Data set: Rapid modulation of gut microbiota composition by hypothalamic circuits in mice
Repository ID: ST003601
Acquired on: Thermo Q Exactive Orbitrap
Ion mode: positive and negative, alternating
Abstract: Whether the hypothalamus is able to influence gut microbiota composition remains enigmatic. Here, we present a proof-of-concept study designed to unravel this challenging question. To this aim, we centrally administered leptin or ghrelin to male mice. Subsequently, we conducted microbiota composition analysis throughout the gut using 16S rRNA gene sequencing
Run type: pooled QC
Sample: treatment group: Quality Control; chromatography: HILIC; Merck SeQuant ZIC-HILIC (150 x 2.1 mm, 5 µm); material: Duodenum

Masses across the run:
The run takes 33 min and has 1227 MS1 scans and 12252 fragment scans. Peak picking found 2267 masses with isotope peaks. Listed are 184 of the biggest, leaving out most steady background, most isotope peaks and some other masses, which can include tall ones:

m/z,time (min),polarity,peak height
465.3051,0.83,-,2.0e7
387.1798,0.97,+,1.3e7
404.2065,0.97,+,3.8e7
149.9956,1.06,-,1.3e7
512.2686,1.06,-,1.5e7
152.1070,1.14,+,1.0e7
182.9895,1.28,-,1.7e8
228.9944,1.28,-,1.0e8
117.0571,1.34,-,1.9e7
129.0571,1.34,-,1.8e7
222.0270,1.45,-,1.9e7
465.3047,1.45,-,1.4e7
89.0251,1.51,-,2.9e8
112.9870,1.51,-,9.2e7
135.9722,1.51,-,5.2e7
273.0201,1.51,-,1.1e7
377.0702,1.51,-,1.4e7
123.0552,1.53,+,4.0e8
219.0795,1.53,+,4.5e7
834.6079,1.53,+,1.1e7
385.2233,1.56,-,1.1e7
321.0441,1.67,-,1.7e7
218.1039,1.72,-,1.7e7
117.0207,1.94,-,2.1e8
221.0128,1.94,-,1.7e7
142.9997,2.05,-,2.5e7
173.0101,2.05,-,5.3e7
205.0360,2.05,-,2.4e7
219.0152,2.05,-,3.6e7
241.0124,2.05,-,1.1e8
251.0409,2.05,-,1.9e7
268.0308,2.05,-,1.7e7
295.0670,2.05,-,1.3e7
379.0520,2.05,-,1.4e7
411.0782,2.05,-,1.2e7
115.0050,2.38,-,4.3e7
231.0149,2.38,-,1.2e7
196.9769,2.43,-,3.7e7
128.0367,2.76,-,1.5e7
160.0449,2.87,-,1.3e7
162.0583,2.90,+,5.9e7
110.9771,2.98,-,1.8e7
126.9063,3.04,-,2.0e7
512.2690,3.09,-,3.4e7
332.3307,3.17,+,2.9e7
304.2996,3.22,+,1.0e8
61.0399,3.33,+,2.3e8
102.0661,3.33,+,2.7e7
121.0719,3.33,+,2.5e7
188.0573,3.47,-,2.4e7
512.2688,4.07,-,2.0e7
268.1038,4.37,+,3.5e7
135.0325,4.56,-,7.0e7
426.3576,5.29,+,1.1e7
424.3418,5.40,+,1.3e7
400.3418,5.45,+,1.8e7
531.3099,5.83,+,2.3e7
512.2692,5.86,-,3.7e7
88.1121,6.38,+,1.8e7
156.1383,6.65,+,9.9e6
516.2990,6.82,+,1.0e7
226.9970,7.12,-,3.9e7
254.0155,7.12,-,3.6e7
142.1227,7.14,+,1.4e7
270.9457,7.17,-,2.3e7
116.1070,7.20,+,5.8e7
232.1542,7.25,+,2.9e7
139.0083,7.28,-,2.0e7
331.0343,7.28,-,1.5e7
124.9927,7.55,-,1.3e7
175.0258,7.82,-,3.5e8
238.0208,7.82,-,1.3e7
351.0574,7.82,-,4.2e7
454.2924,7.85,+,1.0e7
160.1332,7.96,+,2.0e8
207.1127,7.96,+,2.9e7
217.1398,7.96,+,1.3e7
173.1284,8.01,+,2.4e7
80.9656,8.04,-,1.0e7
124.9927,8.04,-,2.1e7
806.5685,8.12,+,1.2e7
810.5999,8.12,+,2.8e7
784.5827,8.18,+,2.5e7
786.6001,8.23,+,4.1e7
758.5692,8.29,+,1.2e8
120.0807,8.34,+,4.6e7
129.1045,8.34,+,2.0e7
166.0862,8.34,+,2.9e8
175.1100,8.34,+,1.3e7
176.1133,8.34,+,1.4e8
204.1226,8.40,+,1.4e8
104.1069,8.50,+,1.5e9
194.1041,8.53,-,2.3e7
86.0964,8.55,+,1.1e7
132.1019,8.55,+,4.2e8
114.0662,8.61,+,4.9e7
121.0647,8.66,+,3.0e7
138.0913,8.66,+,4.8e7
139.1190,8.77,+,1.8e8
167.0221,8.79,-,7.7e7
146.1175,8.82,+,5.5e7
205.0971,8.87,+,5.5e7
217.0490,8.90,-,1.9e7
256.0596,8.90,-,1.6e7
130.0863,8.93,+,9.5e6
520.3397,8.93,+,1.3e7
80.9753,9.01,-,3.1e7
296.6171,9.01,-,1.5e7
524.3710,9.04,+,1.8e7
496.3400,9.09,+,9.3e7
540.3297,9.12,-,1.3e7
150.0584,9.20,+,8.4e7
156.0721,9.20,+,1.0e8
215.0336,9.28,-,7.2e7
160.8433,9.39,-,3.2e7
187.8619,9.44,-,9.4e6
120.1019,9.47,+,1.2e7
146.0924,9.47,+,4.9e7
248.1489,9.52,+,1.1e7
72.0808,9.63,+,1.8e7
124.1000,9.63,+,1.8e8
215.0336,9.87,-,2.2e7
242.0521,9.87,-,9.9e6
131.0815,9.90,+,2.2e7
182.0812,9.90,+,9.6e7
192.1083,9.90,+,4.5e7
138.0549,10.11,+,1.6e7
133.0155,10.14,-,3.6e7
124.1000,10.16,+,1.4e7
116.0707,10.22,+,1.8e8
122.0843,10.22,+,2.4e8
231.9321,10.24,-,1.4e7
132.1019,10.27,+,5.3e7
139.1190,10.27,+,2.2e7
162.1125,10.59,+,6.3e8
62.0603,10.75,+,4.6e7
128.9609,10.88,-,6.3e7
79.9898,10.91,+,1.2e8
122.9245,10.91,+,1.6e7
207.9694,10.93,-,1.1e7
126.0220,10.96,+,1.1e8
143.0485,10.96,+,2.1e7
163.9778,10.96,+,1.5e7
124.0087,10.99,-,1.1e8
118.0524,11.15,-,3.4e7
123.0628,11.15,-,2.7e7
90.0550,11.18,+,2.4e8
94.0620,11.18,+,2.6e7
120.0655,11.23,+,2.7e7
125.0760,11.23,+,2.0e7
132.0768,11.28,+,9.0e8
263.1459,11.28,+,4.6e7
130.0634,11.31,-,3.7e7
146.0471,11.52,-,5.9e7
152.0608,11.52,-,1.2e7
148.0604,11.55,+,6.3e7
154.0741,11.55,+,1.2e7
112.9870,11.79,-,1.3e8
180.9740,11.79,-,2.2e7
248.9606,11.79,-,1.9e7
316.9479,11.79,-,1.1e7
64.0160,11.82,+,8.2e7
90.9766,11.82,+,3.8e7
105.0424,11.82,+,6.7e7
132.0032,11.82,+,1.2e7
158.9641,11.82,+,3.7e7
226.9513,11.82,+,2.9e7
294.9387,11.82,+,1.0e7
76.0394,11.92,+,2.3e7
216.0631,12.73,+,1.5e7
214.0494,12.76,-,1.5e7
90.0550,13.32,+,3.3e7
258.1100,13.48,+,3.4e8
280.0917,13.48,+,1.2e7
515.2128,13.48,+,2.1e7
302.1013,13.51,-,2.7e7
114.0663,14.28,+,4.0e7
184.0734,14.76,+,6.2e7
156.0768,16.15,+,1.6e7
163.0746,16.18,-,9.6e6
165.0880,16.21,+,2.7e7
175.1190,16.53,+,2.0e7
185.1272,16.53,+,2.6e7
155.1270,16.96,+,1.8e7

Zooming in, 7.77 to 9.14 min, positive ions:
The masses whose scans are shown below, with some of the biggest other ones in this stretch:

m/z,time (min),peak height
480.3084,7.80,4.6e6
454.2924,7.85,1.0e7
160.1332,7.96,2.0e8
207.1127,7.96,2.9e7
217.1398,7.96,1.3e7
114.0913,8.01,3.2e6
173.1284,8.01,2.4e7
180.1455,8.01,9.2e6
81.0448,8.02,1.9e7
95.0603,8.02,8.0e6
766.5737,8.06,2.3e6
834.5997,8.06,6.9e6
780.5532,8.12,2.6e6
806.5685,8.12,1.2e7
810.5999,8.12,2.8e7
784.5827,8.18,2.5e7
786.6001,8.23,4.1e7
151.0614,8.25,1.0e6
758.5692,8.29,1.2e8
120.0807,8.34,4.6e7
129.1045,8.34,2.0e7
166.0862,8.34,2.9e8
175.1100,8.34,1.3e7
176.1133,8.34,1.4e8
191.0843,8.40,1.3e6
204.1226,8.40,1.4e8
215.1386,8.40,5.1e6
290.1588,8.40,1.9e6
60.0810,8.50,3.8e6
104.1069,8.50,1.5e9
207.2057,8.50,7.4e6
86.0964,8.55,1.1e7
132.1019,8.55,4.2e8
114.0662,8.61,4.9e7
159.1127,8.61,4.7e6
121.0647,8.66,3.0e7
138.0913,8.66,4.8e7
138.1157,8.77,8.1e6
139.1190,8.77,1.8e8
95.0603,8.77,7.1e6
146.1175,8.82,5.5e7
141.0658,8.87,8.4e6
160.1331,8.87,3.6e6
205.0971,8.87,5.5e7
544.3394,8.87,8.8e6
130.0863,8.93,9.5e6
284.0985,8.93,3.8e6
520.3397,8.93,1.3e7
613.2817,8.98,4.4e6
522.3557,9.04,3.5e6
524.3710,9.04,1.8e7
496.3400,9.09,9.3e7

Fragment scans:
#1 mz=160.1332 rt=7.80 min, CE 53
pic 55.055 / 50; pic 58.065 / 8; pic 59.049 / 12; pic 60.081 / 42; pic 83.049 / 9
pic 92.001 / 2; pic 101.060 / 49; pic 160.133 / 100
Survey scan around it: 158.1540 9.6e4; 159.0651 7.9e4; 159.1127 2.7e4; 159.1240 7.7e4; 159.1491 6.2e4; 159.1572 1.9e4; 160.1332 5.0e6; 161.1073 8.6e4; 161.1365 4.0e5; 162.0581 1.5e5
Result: Ion formula C8H18NO2+; adduct and structure open. Estimated probability 1.00.

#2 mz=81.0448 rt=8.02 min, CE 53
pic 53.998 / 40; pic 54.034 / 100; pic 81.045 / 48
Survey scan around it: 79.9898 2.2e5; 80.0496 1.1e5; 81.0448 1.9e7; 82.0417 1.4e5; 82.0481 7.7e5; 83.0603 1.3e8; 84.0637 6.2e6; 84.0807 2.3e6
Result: C4H5N2+; most likely C4H4N2 as [M+H]+. No structure assigned. Estimated probability 0.95.

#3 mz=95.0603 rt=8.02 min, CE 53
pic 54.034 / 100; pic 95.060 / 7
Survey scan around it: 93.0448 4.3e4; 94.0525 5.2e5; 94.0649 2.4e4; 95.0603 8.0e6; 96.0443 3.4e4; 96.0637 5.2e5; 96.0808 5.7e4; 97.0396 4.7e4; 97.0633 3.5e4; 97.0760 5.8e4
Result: Ion formula C5H7N2+; adduct and structure open. Estimated probability 1.00.

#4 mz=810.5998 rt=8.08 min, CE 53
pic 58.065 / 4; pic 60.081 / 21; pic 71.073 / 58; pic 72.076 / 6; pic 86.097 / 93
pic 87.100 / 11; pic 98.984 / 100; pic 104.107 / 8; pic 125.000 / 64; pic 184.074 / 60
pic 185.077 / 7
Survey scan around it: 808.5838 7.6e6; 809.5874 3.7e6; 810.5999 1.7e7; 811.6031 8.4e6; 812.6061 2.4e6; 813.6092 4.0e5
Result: PC 38:4, C46H84NO8P, [M+H]+; phosphatidylcholine by its class-specific fragments.

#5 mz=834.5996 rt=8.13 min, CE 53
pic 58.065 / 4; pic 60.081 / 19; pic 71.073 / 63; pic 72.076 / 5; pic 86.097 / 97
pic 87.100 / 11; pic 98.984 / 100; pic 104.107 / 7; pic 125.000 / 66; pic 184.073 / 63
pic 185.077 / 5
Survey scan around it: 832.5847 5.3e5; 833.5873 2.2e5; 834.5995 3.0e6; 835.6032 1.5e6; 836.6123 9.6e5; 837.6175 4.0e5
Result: Level 3: PC 40:6 | C48H84NO8P | [M+H]+.

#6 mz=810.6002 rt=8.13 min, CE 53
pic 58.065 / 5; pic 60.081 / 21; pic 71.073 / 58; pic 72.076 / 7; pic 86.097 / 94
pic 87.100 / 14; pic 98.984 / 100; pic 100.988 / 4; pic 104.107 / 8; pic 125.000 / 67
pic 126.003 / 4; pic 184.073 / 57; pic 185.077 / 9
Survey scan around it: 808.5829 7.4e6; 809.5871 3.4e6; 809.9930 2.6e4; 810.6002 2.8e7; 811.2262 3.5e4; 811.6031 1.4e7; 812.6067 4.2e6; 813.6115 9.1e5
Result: [M+H]+ of PC 38:4, C46H84NO8P (rule-based lipid annotation).

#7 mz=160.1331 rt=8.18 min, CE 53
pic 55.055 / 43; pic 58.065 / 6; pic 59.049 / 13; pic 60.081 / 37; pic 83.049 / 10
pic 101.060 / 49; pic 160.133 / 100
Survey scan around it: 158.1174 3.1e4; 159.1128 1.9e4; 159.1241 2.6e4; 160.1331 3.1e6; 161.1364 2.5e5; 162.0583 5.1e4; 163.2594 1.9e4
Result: Ion formula C8H18NO2+; adduct and structure open. Estimated probability 1.00.

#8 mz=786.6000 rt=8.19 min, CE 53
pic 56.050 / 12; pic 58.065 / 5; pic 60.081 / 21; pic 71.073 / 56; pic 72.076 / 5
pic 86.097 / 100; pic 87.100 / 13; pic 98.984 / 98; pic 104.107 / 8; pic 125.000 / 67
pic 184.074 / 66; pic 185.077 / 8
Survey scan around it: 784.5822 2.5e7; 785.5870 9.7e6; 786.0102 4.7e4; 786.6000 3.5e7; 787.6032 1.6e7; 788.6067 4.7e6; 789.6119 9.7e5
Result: Level 3: PC 36:2 | C44H84NO8P | [M+H]+.

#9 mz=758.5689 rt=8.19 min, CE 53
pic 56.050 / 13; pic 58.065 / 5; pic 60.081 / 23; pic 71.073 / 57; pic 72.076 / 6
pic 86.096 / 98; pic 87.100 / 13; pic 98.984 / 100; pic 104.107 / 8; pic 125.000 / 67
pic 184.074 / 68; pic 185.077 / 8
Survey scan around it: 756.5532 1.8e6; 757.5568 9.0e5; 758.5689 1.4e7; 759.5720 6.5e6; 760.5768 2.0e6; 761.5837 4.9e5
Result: [M+H]+ of PC 34:2, C42H80NO8P (rule-based lipid annotation).

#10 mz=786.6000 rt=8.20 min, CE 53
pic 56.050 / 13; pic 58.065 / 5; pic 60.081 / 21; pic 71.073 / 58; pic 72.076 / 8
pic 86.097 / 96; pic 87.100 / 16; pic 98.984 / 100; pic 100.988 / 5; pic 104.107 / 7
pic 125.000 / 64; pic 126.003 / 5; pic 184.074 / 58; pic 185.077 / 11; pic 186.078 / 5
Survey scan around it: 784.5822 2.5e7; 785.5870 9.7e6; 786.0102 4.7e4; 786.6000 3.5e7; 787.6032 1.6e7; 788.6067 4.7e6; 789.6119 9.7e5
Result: PC 36:2, C44H84NO8P, [M+H]+; phosphatidylcholine by its class-specific fragments.

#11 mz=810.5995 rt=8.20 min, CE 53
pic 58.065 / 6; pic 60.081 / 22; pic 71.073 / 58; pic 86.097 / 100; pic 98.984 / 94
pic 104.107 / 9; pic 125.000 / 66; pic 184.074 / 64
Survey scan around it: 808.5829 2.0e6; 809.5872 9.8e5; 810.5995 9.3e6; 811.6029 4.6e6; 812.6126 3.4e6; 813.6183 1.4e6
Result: phosphatidylcholine; PC 38:4; C46H84NO8P; [M+H]+.

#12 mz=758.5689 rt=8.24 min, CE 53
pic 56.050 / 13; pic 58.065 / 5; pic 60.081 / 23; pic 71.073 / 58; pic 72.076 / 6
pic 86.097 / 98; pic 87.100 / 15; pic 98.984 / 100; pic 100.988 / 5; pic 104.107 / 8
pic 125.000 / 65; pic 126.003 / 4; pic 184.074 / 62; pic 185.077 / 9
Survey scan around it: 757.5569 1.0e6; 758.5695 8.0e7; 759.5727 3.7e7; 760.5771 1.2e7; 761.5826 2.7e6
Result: [M+H]+ of PC 34:2, C42H80NO8P (rule-based lipid annotation).

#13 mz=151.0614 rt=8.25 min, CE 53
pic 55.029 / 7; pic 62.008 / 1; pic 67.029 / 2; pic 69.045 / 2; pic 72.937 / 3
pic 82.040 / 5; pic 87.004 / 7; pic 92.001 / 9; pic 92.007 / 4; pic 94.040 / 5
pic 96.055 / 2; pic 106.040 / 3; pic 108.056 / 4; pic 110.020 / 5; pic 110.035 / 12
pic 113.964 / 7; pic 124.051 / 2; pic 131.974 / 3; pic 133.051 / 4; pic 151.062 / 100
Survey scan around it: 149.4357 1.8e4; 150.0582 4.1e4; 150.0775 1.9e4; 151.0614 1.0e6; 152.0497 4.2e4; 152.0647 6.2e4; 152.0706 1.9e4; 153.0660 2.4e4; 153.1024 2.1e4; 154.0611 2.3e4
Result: Ion formula C6H7N4O+; adduct and structure open. Estimated probability 1.00. Class: Imidazopyrimidines.

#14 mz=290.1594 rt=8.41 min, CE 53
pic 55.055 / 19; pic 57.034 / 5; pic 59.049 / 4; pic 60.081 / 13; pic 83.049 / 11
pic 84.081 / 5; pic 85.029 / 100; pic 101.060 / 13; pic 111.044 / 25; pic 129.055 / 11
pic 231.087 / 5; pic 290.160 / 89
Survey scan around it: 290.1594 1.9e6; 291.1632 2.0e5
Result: [M+H]+ of CAR 6:1;O2, C13H23NO6; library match, given at the level the spectrum supports. Compound class: acylcarnitine.

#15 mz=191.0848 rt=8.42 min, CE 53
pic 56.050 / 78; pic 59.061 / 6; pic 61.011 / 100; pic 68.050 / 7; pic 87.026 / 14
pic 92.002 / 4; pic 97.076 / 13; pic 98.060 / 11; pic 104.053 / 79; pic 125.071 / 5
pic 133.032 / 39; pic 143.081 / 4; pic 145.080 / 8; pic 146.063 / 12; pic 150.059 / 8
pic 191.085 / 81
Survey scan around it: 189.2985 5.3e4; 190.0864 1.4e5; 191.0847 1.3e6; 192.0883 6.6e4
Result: C7H15N2O2S+; most likely C7H14N2O2S as [M+H]+. No structure assigned. Estimated probability 0.99. Class: Carboxylic acids and derivatives.
Structure candidates for C7H14N2O2S [M+H]+, most likely first:
0.38 2-(1-aminoethylideneamino)-4-methylsulfanylbutanoic acid, CSCCC(N=C(C)N)C(=O)O
0.62 something else

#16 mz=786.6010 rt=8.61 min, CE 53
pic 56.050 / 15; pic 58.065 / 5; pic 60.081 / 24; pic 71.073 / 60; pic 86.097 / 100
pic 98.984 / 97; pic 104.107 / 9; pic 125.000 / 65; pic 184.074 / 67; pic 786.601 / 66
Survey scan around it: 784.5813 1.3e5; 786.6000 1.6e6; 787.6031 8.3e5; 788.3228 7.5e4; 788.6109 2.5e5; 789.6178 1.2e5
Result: Fragments are those of a phosphatidylcholine. Mass fits PC 36:2, C44H84NO8P, as [M+H]+.

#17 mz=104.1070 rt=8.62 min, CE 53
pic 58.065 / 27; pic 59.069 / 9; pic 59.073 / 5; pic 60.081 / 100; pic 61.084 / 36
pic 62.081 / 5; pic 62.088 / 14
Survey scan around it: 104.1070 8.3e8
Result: [M]+ of C5H14NO: Choline, C[N+](C)(C)CCO. Estimated probability 0.94. Class: Organonitrogen compounds.
Structure candidates for C5H14NO [M]+, most likely first:
0.94 Choline, C[N+](C)(C)CCO
0.06 something else

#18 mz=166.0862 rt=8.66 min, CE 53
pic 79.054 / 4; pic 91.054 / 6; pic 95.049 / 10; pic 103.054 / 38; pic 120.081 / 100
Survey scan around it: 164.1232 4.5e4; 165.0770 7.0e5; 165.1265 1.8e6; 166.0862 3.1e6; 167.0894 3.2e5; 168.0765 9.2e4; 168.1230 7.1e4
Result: Level 2: Phenylalanine | C9H11NO2 | [M+H]+ | NC(Cc1ccccc1)C(=O)O. Compound class: Organic acids and derivatives / Carboxylic acids and derivatives.

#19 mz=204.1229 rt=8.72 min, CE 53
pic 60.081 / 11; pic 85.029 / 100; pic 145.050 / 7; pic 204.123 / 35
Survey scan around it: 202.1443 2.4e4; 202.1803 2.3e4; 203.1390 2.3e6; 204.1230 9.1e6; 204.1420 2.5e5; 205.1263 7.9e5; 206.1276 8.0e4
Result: Acetylcarnitine, C9H17NO4, [M+H]+, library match (level 2). SMILES C(C(CC(=O)[O-])OC(C)=O)[N+](C)(C)C Shorthand CAR 2:0. Class: Lipids and lipid-like molecules / Fatty Acyls.

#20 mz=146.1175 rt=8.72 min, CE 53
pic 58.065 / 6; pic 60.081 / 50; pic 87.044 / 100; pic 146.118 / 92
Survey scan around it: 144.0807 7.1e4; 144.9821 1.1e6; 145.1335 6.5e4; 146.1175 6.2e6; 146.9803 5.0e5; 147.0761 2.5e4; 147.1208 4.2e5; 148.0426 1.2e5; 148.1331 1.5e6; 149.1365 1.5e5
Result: Ion formula C7H16NO2+; adduct and structure open. Estimated probability 1.00.

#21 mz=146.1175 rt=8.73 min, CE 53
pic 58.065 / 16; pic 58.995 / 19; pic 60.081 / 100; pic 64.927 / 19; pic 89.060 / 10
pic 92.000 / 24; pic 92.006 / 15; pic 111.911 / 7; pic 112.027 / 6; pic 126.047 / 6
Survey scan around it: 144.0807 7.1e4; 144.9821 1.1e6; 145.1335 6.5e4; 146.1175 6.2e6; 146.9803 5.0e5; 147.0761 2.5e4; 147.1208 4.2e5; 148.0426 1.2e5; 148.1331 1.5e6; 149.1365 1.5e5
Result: Ion formula C7H16NO2+; adduct and structure open. Estimated probability 0.99.

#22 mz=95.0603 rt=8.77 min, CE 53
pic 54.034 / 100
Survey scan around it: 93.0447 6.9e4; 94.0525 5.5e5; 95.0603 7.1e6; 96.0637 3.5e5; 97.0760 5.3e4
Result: Ion formula C5H7N2+; adduct and structure open. Estimated probability 1.00.

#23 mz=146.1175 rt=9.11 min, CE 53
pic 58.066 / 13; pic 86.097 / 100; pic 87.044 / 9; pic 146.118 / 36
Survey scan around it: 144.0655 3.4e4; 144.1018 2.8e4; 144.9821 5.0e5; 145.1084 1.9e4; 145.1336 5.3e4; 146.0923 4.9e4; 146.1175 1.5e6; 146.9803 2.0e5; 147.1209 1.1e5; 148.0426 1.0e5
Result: Ion formula C7H16NO2+; adduct and structure open. Estimated probability 1.00. Class: Carboxylic acids and derivatives.

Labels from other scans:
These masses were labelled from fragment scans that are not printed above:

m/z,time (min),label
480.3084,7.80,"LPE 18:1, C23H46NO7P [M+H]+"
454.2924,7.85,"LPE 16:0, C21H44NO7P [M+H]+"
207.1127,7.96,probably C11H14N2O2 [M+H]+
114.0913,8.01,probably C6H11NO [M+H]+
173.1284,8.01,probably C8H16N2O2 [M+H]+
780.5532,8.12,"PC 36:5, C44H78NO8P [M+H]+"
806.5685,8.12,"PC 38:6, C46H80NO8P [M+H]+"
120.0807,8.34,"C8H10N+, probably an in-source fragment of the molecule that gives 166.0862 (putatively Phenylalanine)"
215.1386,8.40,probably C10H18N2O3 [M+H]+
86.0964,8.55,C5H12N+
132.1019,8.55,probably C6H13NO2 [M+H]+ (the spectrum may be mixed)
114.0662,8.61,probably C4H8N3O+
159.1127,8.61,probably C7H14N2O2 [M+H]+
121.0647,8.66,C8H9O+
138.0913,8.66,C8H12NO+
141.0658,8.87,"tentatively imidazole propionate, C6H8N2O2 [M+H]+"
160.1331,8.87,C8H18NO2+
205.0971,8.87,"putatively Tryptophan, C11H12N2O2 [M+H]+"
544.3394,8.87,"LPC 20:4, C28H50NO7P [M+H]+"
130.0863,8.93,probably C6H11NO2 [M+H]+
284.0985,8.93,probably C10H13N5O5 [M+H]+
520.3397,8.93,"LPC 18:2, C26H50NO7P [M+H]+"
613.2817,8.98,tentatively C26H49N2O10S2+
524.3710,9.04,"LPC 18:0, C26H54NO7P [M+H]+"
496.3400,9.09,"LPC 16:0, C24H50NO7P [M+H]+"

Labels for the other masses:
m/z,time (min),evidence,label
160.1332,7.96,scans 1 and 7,C8H18NO2+
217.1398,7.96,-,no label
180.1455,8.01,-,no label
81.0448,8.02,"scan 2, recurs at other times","probably C4H4N2 [M+H]+ (perhaps background, or a peak's tail)"
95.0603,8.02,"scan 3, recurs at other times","C5H7N2+ (perhaps background, or a peak's tail)"
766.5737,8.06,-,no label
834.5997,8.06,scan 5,"PC 40:6, C48H84NO8P [M+H]+"
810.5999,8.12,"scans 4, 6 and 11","PC 38:4, C46H84NO8P [M+H]+"
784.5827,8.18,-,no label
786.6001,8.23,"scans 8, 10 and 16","PC 36:2, C44H84NO8P [M+H]+"
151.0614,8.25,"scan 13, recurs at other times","C6H7N4O+ (perhaps background, or a peak's tail)"
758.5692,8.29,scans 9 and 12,"PC 34:2, C42H80NO8P [M+H]+"
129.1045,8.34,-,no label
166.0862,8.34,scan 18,"putatively Phenylalanine, C9H11NO2 [M+H]+"
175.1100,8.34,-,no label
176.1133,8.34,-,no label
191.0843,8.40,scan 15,probably C7H14N2O2S [M+H]+
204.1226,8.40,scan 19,"putatively Acetylcarnitine, C9H17NO4 [M+H]+"
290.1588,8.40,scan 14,"putatively CAR 6:1;O2, C13H23NO6 [M+H]+"
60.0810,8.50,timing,probably an in-source fragment of the molecule that gives 104.1069 (Choline)
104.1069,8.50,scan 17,"Choline, C5H14NO [M]+"
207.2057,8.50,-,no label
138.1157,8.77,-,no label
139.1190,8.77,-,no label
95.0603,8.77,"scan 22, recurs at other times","C5H7N2+ (perhaps background, or a peak's tail)"
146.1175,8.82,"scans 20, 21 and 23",C7H16NO2+
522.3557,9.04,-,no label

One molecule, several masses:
- At 8.34 min, 2 masses probably come from one molecule, putatively Phenylalanine (C9H11NO2): 166.0862 [M+H]+ and 120.0807 fragment.
- At 8.50 min, 2 masses probably come from one molecule, Choline (C5H14NO): 104.1069 [M]+ and 60.0810 fragment.